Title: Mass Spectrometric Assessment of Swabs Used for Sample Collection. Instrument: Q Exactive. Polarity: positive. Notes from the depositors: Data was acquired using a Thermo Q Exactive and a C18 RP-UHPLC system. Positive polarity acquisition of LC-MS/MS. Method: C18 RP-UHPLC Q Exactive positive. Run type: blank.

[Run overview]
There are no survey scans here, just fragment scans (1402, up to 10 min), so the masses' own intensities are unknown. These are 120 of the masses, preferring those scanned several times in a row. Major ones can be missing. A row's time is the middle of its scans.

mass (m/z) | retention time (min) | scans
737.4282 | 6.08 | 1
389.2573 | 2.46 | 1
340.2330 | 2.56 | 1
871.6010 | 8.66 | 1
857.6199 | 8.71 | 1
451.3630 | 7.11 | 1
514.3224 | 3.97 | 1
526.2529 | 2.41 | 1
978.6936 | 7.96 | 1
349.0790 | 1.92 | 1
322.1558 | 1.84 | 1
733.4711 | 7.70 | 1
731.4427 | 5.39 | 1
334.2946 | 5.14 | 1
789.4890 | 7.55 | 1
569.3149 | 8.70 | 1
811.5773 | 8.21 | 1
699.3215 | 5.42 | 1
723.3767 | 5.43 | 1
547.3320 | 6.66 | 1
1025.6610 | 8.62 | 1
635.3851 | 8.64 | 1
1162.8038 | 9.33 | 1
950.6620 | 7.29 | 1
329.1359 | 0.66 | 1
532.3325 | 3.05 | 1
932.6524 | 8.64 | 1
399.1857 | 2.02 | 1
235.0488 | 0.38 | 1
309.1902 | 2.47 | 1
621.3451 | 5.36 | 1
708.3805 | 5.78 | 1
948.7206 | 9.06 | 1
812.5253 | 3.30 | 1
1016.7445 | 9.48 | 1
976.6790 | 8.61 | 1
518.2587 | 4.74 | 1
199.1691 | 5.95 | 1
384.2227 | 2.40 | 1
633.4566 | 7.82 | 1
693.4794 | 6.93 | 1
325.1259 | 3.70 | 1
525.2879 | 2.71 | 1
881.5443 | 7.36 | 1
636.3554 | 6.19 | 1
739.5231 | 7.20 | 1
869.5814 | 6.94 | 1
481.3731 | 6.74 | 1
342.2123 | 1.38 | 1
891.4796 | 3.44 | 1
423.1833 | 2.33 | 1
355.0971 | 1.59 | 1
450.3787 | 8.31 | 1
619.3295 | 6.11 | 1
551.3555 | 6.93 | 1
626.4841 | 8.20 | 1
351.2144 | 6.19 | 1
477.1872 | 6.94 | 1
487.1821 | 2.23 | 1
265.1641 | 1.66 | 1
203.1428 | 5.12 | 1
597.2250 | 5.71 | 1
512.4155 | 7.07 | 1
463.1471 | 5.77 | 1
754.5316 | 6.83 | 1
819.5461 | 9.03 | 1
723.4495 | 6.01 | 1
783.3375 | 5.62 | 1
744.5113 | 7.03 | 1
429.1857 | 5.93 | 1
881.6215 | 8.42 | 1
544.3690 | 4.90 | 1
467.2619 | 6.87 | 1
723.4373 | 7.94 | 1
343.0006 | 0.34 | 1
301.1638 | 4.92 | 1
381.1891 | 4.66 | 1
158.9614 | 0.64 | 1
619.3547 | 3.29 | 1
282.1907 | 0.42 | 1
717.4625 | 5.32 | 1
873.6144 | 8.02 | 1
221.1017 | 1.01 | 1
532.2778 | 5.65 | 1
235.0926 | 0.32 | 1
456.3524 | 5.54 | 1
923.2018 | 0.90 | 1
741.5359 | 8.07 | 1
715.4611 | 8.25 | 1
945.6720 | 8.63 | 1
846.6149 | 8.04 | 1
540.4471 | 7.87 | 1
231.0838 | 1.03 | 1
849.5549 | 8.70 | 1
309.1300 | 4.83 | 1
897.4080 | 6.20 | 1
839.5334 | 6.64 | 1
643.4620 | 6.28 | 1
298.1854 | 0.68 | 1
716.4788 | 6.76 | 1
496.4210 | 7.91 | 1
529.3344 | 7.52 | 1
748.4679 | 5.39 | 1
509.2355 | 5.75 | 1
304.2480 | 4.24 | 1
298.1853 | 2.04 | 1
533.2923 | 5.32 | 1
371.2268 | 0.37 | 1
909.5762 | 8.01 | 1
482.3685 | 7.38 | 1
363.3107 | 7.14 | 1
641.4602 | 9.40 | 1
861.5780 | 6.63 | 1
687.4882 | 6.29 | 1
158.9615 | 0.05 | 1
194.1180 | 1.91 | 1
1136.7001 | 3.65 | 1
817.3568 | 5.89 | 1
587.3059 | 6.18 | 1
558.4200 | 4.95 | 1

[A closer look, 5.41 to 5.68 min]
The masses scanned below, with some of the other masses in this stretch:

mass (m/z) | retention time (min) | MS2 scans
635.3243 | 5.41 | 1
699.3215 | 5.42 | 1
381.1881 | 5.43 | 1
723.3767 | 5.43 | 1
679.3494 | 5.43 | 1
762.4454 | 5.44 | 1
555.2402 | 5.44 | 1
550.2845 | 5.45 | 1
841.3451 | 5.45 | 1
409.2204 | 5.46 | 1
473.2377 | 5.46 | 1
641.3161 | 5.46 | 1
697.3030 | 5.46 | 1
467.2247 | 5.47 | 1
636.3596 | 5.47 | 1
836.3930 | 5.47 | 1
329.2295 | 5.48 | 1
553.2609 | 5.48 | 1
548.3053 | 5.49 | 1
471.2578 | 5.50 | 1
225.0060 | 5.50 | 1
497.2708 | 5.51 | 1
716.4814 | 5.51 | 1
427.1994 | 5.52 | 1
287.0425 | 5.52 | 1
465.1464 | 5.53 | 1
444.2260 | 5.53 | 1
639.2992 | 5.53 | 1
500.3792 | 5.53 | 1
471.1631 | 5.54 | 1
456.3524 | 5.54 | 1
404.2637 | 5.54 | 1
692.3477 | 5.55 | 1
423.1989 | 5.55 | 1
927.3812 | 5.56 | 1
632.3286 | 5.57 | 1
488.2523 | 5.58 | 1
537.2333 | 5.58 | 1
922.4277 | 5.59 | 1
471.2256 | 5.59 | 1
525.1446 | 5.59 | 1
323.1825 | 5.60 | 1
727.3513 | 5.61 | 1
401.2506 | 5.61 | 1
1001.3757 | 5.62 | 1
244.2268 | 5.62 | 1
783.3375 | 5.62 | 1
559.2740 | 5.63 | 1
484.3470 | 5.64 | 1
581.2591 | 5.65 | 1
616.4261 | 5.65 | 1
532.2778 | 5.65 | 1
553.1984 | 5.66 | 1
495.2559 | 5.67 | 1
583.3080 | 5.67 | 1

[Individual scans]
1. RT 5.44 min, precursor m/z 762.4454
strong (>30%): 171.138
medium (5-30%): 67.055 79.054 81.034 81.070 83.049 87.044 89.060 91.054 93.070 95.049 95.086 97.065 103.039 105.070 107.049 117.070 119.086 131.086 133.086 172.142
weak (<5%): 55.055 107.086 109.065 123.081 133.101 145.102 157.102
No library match. No confident formula. By mass alone: 171.138 C10H19O2+, 131.086 C10H11+, 119.086 C9H11+, 117.070 C9H9+, 107.049 C7H7O+, 105.070 C8H9+, 103.039 C4H7O3+, 97.065 C6H9O+, 95.086 C7H11+, 95.049 C6H7O+, 93.070 C7H9+, 91.054 C7H7+, 89.060 C4H9O2+, 87.044 C4H7O2+, 83.049 C5H7O+, 81.070 C6H9+, 81.034 C5H5O+, 79.054 C6H7+, 67.055 C5H7+.

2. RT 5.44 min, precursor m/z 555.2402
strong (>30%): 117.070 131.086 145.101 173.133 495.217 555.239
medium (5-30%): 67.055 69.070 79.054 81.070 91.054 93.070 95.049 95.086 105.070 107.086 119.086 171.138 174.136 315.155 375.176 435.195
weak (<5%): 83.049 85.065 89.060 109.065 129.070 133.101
C25H40NaO12+; most likely C25H40O12 as [M+Na]+. No structure assigned. Another ion of the same compound would help confirm this.
Assigned peaks:
- 555.239: C25H40NaO12+ precursor
- 173.133: C13H17+
- 171.138: C10H19O2+
- 145.101: C11H13+
- 131.086: C10H11+
- 119.086: C9H11+
- 117.070: C9H9+
- 107.086: C8H11+
- 105.070: C8H9+
- 95.086: C7H11+
- 95.049: C6H7O+
- 93.070: C7H9+
- 91.054: C7H7+
- 89.060: C4H9O2+
- 81.070: C6H9+
- 79.054: C6H7+
- 69.070: C5H9+
- 67.055: C5H7+

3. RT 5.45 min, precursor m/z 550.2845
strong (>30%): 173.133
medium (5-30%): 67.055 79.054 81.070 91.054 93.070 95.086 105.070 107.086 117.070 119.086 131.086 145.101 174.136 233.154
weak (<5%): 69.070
Elutes with scan 2, and the two masses fit one molecule, C25H40O12, as [M+Na]+ there and [M+NH4]+ here. So this ion is probably C25H44NO12+.
Assigned peaks:
- 233.154: C15H21O2+
- 173.133: C13H17+
- 145.101: C11H13+
- 131.086: C10H11+
- 119.086: C9H11+
- 117.070: C9H9+
- 107.086: C8H11+
- 105.070: C8H9+
- 95.086: C7H11+
- 93.070: C7H9+
- 91.054: C7H7+
- 81.070: C6H9+
- 79.054: C6H7+
- 67.055: C5H7+

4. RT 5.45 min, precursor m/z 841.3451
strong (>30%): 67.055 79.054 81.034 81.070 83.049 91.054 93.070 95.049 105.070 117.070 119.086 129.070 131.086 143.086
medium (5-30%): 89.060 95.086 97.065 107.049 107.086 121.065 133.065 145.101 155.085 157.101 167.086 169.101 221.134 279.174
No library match. No confident formula. By mass alone: 169.101 C13H13+, 157.101 C12H13+, 155.085 C12H11+, 145.101 C11H13+, 143.086 C11H11+, 131.086 C10H11+, 129.070 C10H9+, 121.065 C8H9O+, 119.086 C9H11+, 117.070 C9H9+, 107.086 C8H11+, 107.049 C7H7O+, 105.070 C8H9+, 97.065 C6H9O+, 95.086 C7H11+, 95.049 C6H7O+, 93.070 C7H9+, 91.054 C7H7+, 89.060 C4H9O2+, 83.049 C5H7O+, 81.070 C6H9+, 81.034 C5H5O+, 79.054 C6H7+, 67.055 C5H7+.

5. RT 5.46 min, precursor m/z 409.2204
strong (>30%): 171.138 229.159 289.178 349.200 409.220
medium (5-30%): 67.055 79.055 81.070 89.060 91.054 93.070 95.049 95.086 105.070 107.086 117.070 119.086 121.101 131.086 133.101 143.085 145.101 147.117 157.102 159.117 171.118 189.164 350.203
C20H34NaO7+; most likely C20H34O7 as [M+Na]+. No structure assigned. A better scan would help confirm this.
Assigned peaks:
- 409.220: C20H34NaO7+ precursor
- 349.200: C18H30NaO5+
- 289.178: C16H26NaO3+
- 189.164: C14H21+
- 171.138: C10H19O2+
- 171.118: C13H15+
- 159.117: C12H15+
- 157.102: C12H13+
- 147.117: C11H15+
- 145.101: C11H13+
- 143.085: C11H11+
- 131.086: C10H11+
- 121.101: C9H13+
- 119.086: C9H11+
- 117.070: C9H9+
- 107.086: C8H11+
- 105.070: C8H9+
- 95.086: C7H11+
- 95.049: C6H7O+
- 93.070: C7H9+
- 91.054: C7H7+
- 89.060: C4H9O2+
- 81.070: C6H9+
- 79.055: C6H7+
- 67.055: C5H7+

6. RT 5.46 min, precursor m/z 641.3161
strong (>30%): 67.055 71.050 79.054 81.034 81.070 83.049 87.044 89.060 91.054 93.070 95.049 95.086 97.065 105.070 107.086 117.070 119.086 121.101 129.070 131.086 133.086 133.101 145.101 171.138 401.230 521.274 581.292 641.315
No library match. Formula candidates: C32H49O13+, score 0.75. If right, neutral C32H48O13, [M+H]+. Under C32H49O13+: peaks explained: 521.274 C28H41O9+, 171.138 C10H19O2+, 145.101 C11H13+, 131.086 C10H11+, 129.070 C10H9+, 121.101 C9H13+, 119.086 C9H11+, 117.070 C9H9+, 107.086 C8H11+, 105.070 C8H9+, 97.065 C6H9O+, 95.086 C7H11+, 95.049 C6H7O+, 93.070 C7H9+, 91.054 C7H7+, 89.060 C4H9O2+, 87.044 C4H7O2+, 83.049 C5H7O+, 81.070 C6H9+, 81.034 C5H5O+, 79.054 C6H7+, 71.050 C4H7O+, 67.055 C5H7+.

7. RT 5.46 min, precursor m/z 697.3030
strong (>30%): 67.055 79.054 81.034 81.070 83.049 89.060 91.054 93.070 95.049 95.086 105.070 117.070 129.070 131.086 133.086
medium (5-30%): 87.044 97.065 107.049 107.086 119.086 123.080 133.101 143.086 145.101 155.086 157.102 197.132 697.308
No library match. Formula candidates: C29H49N2O17+, score 0.59; C27H54O18P+, score 0.14. Under C29H49N2O17+: fragments: 197.132 C15H17+, 157.102 C12H13+, 155.086 C12H11+, 145.101 C11H13+, 143.086 C11H11+, 131.086 C10H11+, 129.070 C10H9+, 123.080 C8H11O+, 119.086 C9H11+, 117.070 C9H9+, 107.086 C8H11+, 107.049 C7H7O+, 105.070 C8H9+, 97.065 C6H9O+, 95.086 C7H11+, 95.049 C6H7O+, 93.070 C7H9+, 91.054 C7H7+, 89.060 C4H9O2+, 87.044 C4H7O2+, 83.049 C5H7O+, 81.070 C6H9+, 81.034 C5H5O+, 79.054 C6H7+, 67.055 C5H7+.

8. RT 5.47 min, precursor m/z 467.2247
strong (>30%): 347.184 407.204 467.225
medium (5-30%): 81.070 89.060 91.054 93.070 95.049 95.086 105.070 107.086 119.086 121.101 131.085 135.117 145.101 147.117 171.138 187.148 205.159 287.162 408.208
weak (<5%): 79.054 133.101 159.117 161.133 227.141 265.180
C22H36NaO9+; most likely C22H36O9 as [M+Na]+. No structure assigned.
Assigned peaks:
- 467.225: C22H36NaO9+ precursor
- 407.204: C20H32NaO7+
- 347.184: C18H28NaO5+
- 287.162: C16H24NaO3+
- 265.180: C16H25O3+
- 227.141: C14H20NaO+
- 205.159: C14H21O+
- 187.148: C14H19+
- 171.138: C10H19O2+
- 161.133: C12H17+
- 159.117: C12H15+
- 147.117: C11H15+
- 145.101: C11H13+
- 135.117: C10H15+
- 131.085: C10H11+
- 121.101: C9H13+
- 119.086: C9H11+
- 107.086: C8H11+
- 105.070: C8H9+
- 95.086: C7H11+
- 95.049: C6H7O+
- 93.070: C7H9+
- 91.054: C7H7+
- 89.060: C4H9O2+
- 81.070: C6H9+
- 79.054: C6H7+

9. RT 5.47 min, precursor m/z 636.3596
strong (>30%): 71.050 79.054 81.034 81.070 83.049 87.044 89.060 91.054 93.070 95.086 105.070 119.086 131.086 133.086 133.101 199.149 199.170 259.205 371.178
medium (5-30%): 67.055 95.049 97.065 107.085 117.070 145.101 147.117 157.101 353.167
Tentative composition C30H54NO13+. This spectrum alone may not be enough to confirm it.
Assigned peaks:
- 259.205: C18H27O+
- 199.170: C12H23O2+
- 199.149: C15H19+
- 157.101: C12H13+
- 147.117: C11H15+
- 145.101: C11H13+
- 131.086: C10H11+
- 119.086: C9H11+
- 117.070: C9H9+
- 107.085: C8H11+
- 105.070: C8H9+
- 97.065: C6H9O+
- 95.086: C7H11+
- 95.049: C6H7O+
- 93.070: C7H9+
- 91.054: C7H7+
- 89.060: C4H9O2+
- 87.044: C4H7O2+
- 83.049: C5H7O+
- 81.070: C6H9+
- 81.034: C5H5O+
- 79.054: C6H7+
- 71.050: C4H7O+
- 67.055: C5H7+

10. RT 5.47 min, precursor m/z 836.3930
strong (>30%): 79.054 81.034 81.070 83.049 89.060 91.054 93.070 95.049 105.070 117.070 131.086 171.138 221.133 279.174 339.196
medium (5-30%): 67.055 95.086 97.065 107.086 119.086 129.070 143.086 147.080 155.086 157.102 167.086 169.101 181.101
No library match. No confident formula. By mass alone: 171.138 C10H19O2+, 169.101 C13H13+, 157.102 C12H13+, 155.086 C12H11+, 143.086 C11H11+, 131.086 C10H11+, 129.070 C10H9+, 119.086 C9H11+, 117.070 C9H9+, 107.086 C8H11+, 105.070 C8H9+, 97.065 C6H9O+, 95.086 C7H11+, 95.049 C6H7O+, 93.070 C7H9+, 91.054 C7H7+, 89.060 C4H9O2+, 83.049 C5H7O+, 81.070 C6H9+, 81.034 C5H5O+, 79.054 C6H7+, 67.055 C5H7+.

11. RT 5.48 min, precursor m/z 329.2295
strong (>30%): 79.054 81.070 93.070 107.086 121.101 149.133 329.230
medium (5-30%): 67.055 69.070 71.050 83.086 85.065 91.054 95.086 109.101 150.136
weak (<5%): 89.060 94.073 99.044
C16H34NaO5+; most likely C16H34O5 as [M+Na]+. No structure assigned. Another ion of the same compound would help confirm this.
Assigned peaks:
- 329.230: C16H34NaO5+ precursor
- 149.133: C11H17+
- 121.101: C9H13+
- 109.101: C8H13+
- 107.086: C8H11+
- 99.044: C5H7O2+
- 95.086: C7H11+
- 93.070: C7H9+
- 91.054: C7H7+
- 89.060: C4H9O2+
- 85.065: C5H9O+
- 83.086: C6H11+
- 81.070: C6H9+
- 79.054: C6H7+
- 71.050: C4H7O+
- 69.070: C5H9+
- 67.055: C5H7+

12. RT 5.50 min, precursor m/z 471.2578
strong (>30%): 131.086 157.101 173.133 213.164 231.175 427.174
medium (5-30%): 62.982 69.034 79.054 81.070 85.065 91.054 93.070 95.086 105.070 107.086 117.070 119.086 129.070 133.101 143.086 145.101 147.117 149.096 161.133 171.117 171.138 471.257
Tentative composition C24H39O9+.
Assigned peaks:
- 471.257: C24H39O9+ precursor
- 231.175: C16H23O+
- 213.164: C16H21+
- 173.133: C13H17+
- 171.138: C10H19O2+
- 171.117: C13H15+
- 161.133: C12H17+
- 157.101: C12H13+
- 149.096: C10H13O+
- 147.117: C11H15+
- 145.101: C11H13+
- 143.086: C11H11+
- 131.086: C10H11+
- 129.070: C10H9+
- 119.086: C9H11+
- 117.070: C9H9+
- 107.086: C8H11+
- 105.070: C8H9+
- 95.086: C7H11+
- 93.070: C7H9+
- 91.054: C7H7+
- 85.065: C5H9O+
- 81.070: C6H9+
- 79.054: C6H7+
- 69.034: C4H5O+

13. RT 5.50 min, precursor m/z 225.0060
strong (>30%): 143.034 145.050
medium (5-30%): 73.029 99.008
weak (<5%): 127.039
Tentative composition C6H9O7S+.
Assigned peaks:
- 145.050: C6H9O4+
- 143.034: C6H7O4+
- 99.008: C4H3O3+
- 73.029: C3H5O2+

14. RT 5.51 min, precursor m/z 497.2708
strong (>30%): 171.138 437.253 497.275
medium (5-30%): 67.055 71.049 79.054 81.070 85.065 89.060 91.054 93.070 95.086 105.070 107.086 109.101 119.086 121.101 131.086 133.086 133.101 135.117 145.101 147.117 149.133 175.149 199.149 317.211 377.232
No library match. No confident formula. By mass alone: 171.138 C10H19O2+, 149.133 C11H17+, 147.117 C11H15+, 145.101 C11H13+, 135.117 C10H15+, 131.086 C10H11+, 121.101 C9H13+, 119.086 C9H11+, 109.101 C8H13+, 107.086 C8H11+, 105.070 C8H9+, 95.086 C7H11+, 93.070 C7H9+, 91.054 C7H7+, 89.060 C4H9O2+, 85.065 C5H9O+, 81.070 C6H9+, 79.054 C6H7+, 71.049 C4H7O+, 67.055 C5H7+.

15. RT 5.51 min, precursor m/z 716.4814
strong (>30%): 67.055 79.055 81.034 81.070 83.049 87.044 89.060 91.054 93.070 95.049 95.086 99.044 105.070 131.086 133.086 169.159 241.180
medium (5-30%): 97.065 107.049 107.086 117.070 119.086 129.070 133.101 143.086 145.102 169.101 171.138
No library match. No confident formula. By mass alone: 169.159 C11H21O+, 169.101 C13H13+, 145.102 C11H13+, 143.086 C11H11+, 131.086 C10H11+, 129.070 C10H9+, 119.086 C9H11+, 117.070 C9H9+, 107.086 C8H11+, 107.049 C7H7O+, 105.070 C8H9+, 99.044 C5H7O2+, 97.065 C6H9O+, 95.086 C7H11+, 95.049 C6H7O+, 93.070 C7H9+, 91.054 C7H7+, 89.060 C4H9O2+, 87.044 C4H7O2+, 83.049 C5H7O+, 81.070 C6H9+, 81.034 C5H5O+, 79.055 C6H7+, 67.055 C5H7+.

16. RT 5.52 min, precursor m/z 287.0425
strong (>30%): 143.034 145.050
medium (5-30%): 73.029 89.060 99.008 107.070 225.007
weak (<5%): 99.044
C8H15O9S+; most likely C8H14O9S as [M+H]+. No structure assigned.
Possible structures for C8H14O9S [M+H]+ (probability):
- 4-[2-(2-hydroxyethoxy)ethoxy]-4-oxo-3-sulfobutanoic acid, O=C(O)CC(C(=O)OCCOCCO)S(=O)(=O)O 34%
- 4-[2-(2-hydroxyethoxy)ethoxy]-4-oxo-2-sulfobutanoic acid, O=C(CC(C(=O)O)S(=O)(=O)O)OCCOCCO 22%
- something else 44%
Assigned peaks:
- 225.007: C6H9O7S+
- 145.050: C6H9O4+
- 143.034: C6H7O4+
- 107.070: C4H11O3+
- 99.008: C4H3O3+
- 89.060: C4H9O2+
- 73.029: C3H5O2+

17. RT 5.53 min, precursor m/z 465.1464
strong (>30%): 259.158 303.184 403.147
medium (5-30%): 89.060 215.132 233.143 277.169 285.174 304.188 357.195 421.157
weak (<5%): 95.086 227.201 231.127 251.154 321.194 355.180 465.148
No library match. No confident formula. Neutral losses: CO2 to 421.157. By mass alone: 89.060 C4H9O2+.

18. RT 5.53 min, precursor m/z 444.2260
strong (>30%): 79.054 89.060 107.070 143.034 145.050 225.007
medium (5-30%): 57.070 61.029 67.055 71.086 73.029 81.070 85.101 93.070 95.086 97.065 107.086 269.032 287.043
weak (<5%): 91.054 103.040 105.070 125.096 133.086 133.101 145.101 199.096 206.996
C18H38NO9S+; most likely C18H34O9S as [M+NH4]+. No structure assigned.
Assigned peaks:
- 287.043: C8H15O9S+
- 225.007: C6H9O7S+
- 206.996: C6H7O6S+
- 145.050: C6H9O4+
- 143.034: C6H7O4+
- 107.086: C8H11+
- 107.070: C4H11O3+
- 105.070: C8H9+
- 97.065: C6H9O+
- 95.086: C7H11+
- 93.070: C7H9+
- 89.060: C4H9O2+
- 85.101: C6H13+
- 81.070: C6H9+
- 79.054: C6H7+
- 73.029: C3H5O2+
- 71.086: C5H11+
- 67.055: C5H7+
- 61.029: C2H5O2+
- 57.070: C4H9+

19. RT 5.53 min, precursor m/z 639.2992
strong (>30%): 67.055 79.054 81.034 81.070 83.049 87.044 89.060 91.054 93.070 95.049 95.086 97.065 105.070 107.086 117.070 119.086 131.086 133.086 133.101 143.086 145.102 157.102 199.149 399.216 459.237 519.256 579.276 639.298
Tentative composition C30H48NaO13+. Another ion of the same compound would help confirm this.
Assigned peaks:
- 639.298: C30H48NaO13+ precursor
- 519.256: C26H40NaO9+
- 459.237: C24H36NaO7+
- 399.216: C22H32NaO5+
- 199.149: C15H19+
- 157.102: C12H13+
- 145.102: C11H13+
- 143.086: C11H11+
- 131.086: C10H11+
- 119.086: C9H11+
- 117.070: C9H9+
- 107.086: C8H11+
- 105.070: C8H9+
- 97.065: C6H9O+
- 95.086: C7H11+
- 95.049: C6H7O+
- 93.070: C7H9+
- 91.054: C7H7+
- 89.060: C4H9O2+
- 87.044: C4H7O2+
- 83.049: C5H7O+
- 81.070: C6H9+
- 81.034: C5H5O+
- 79.054: C6H7+
- 67.055: C5H7+

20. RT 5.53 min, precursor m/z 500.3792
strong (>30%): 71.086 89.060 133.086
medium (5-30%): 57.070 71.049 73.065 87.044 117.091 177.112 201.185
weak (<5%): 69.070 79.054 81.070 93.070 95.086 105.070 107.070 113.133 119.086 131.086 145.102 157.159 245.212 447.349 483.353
[M+NH4]+ of C24H50O9; a weak lead is CCCCCCCCOCCOCCOCCOCCOCCOCCOCCOCCO or something close to it. Likely class: Organooxygen compounds.
Possible structures for C24H50O9 [M+NH4]+ (probability):
- CCCCCCCCOCCOCCOCCOCCOCCOCCOCCOCCO 41%
- something else 59%
Assigned peaks:
- 483.353: C24H51O9+
- 201.185: C12H25O2+
- 119.086: C9H11+
- 117.091: C6H13O2+
- 95.086: C7H11+
- 93.070: C7H9+
- 89.060: C4H9O2+
- 87.044: C4H7O2+
- 81.070: C6H9+
- 73.065: C4H9O+
- 71.086: C5H11+
- 71.049: C4H7O+
- 69.070: C5H9+
- 57.070: C4H9+

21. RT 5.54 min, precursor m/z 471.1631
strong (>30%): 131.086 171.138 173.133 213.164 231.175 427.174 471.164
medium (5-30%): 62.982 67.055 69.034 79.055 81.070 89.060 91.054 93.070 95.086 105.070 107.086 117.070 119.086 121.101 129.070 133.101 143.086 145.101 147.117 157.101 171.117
Appears at about the same time as scan 18, and together they fit one molecule, C18H34O9S, as [M+NH4]+ there and [M+2Na-H]+ here. From this scan alone: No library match. Formula candidates: C18H32O12P+, score 0.29; C25H27O9+, score 0.12. Neutral losses: CO2 to 427.174. By mass alone: 173.133 C13H17+, 171.138 C10H19O2+, 171.117 C13H15+, 157.101 C12H13+, 147.117 C11H15+, 145.101 C11H13+, 143.086 C11H11+, 131.086 C10H11+, 129.070 C10H9+, 121.101 C9H13+, 119.086 C9H11+, 117.070 C9H9+, 107.086 C8H11+, 105.070 C8H9+, 95.086 C7H11+, 93.070 C7H9+, 91.054 C7H7+, 89.060 C4H9O2+, 81.070 C6H9+, 79.055 C6H7+, 69.034 C4H5O+, 67.055 C5H7+.

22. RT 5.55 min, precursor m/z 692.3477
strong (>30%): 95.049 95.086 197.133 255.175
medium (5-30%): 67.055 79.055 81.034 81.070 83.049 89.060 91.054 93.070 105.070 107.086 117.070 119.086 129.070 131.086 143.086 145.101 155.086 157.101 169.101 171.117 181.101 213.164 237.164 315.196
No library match. Formula candidates: C32H54NO15+, score 0.57. If right, neutral C32H50O15, [M+NH4]+. Under C32H54NO15+: assigned product ions: 315.196 C20H27O3+, 255.175 C18H23O+, 237.164 C18H21+, 213.164 C16H21+, 197.133 C15H17+, 181.101 C14H13+, 171.117 C13H15+, 169.101 C13H13+, 157.101 C12H13+, 155.086 C12H11+, 145.101 C11H13+, 143.086 C11H11+, 131.086 C10H11+, 129.070 C10H9+, 119.086 C9H11+, 117.070 C9H9+, 107.086 C8H11+, 105.070 C8H9+, 95.086 C7H11+, 95.049 C6H7O+, 93.070 C7H9+, 91.054 C7H7+, 89.060 C4H9O2+, 83.049 C5H7O+, 81.070 C6H9+, 81.034 C5H5O+, 79.055 C6H7+, 67.055 C5H7+.

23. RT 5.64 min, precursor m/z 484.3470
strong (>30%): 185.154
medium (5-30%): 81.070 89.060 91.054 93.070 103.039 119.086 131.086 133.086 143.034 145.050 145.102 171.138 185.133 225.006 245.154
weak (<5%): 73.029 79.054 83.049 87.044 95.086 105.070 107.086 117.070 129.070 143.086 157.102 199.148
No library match. Formula candidates: C23H50NO9+, score 0.31; C27H50NO4S+, score 0.14. By mass alone: 171.138 C10H19O2+, 145.102 C11H13+, 143.034 C6H7O4+, 131.086 C10H11+, 119.086 C9H11+, 103.039 C4H7O3+, 93.070 C7H9+, 91.054 C7H7+, 89.060 C4H9O2+, 81.070 C6H9+.

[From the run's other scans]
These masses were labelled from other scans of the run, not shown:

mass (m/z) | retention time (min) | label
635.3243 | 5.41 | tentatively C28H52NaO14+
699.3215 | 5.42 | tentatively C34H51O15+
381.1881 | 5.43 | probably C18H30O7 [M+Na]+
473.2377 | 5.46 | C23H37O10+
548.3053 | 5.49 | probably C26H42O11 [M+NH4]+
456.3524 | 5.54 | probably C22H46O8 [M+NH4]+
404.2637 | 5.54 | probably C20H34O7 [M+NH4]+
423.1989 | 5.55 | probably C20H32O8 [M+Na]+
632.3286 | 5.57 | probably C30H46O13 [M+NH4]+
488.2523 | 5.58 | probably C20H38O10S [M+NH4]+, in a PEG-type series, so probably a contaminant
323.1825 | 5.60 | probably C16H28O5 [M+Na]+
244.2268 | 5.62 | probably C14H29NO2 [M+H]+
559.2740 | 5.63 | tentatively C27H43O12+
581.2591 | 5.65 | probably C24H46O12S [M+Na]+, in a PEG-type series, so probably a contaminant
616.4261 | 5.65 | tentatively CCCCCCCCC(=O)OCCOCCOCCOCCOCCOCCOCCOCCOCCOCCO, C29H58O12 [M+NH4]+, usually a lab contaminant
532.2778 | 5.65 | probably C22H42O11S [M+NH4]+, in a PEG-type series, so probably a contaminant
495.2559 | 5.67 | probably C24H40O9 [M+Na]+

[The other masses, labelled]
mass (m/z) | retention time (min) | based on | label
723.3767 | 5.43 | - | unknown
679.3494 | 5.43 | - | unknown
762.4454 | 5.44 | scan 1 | unknown
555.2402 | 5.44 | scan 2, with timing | probably [M+Na]+ of the molecule that gives 550.2845 (C25H40O12)
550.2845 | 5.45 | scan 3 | probably C25H40O12 [M+NH4]+
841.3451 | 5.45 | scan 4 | unknown
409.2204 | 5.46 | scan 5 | probably C20H34O7 [M+Na]+
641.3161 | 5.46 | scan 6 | unknown
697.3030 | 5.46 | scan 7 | unknown
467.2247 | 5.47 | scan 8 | probably C22H36O9 [M+Na]+
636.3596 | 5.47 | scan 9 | tentatively C30H54NO13+
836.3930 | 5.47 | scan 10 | unknown
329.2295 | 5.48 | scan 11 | probably C16H34O5 [M+Na]+
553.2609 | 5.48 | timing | probably [M+Na]+ of the molecule that gives 548.3053 (C26H42O11)
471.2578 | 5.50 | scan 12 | tentatively C24H39O9+
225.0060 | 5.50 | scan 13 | tentatively C6H9O7S+
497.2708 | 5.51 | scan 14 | unknown
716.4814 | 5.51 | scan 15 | unknown
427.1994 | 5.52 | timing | probably [M+H]+ of the molecule that gives 444.2260 (C18H34O9S), in a PEG-type series, so probably a contaminant
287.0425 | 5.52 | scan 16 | probably C8H14O9S [M+H]+
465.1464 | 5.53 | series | probably an ethoxylated polymer, one of a series 44.026 Da apart in neutral mass
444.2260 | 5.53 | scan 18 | probably C18H34O9S [M+NH4]+, in a PEG-type series, so probably a contaminant
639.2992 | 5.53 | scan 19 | tentatively C30H48NaO13+
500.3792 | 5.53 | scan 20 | tentatively CCCCCCCCOCCOCCOCCOCCOCCOCCOCCOCCO or an isomer, C24H50O9 [M+NH4]+, usually a lab contaminant
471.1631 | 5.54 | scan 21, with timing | probably [M+2Na-H]+ of the molecule that gives 444.2260 (C18H34O9S), in a PEG-type series, so probably a contaminant
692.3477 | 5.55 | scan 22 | unknown
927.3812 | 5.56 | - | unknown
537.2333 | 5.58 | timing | probably [M+Na]+ of the molecule that gives 532.2778 (C22H42O11S), in a PEG-type series, so probably a contaminant
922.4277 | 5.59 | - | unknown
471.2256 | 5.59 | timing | probably [M+H]+ of the molecule that gives 488.2523 (C20H38O10S), in a PEG-type series, so probably a contaminant
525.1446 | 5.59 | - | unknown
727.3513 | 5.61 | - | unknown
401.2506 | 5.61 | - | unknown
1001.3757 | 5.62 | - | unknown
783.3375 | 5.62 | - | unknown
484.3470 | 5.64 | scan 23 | unknown
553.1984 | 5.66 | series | probably an ethoxylated polymer, one of a series 44.026 Da apart in neutral mass
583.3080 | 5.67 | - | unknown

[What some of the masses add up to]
- At 5.45 min, 2 masses probably come from one molecule, C25H40O12: 550.2845 [M+NH4]+ and 555.2402 [M+Na]+.
- At 5.49 min, 2 masses probably come from one molecule, C26H42O11: 548.3053 [M+NH4]+ and 553.2609 [M+Na]+.
- At 5.53 min, 3 masses probably come from one molecule, C18H34O9S, in a PEG-type series, so probably a contaminant: 444.2260 [M+NH4]+, 427.1994 [M+H]+ and 471.1631 [M+2Na-H]+.
- At 5.58 min, 2 masses probably come from one molecule, C20H38O10S, in a PEG-type series, so probably a contaminant: 488.2523 [M+NH4]+ and 471.2256 [M+H]+.
- At 5.65 min, 2 masses probably come from one molecule, C22H42O11S, in a PEG-type series, so probably a contaminant: 532.2778 [M+NH4]+ and 537.2333 [M+Na]+.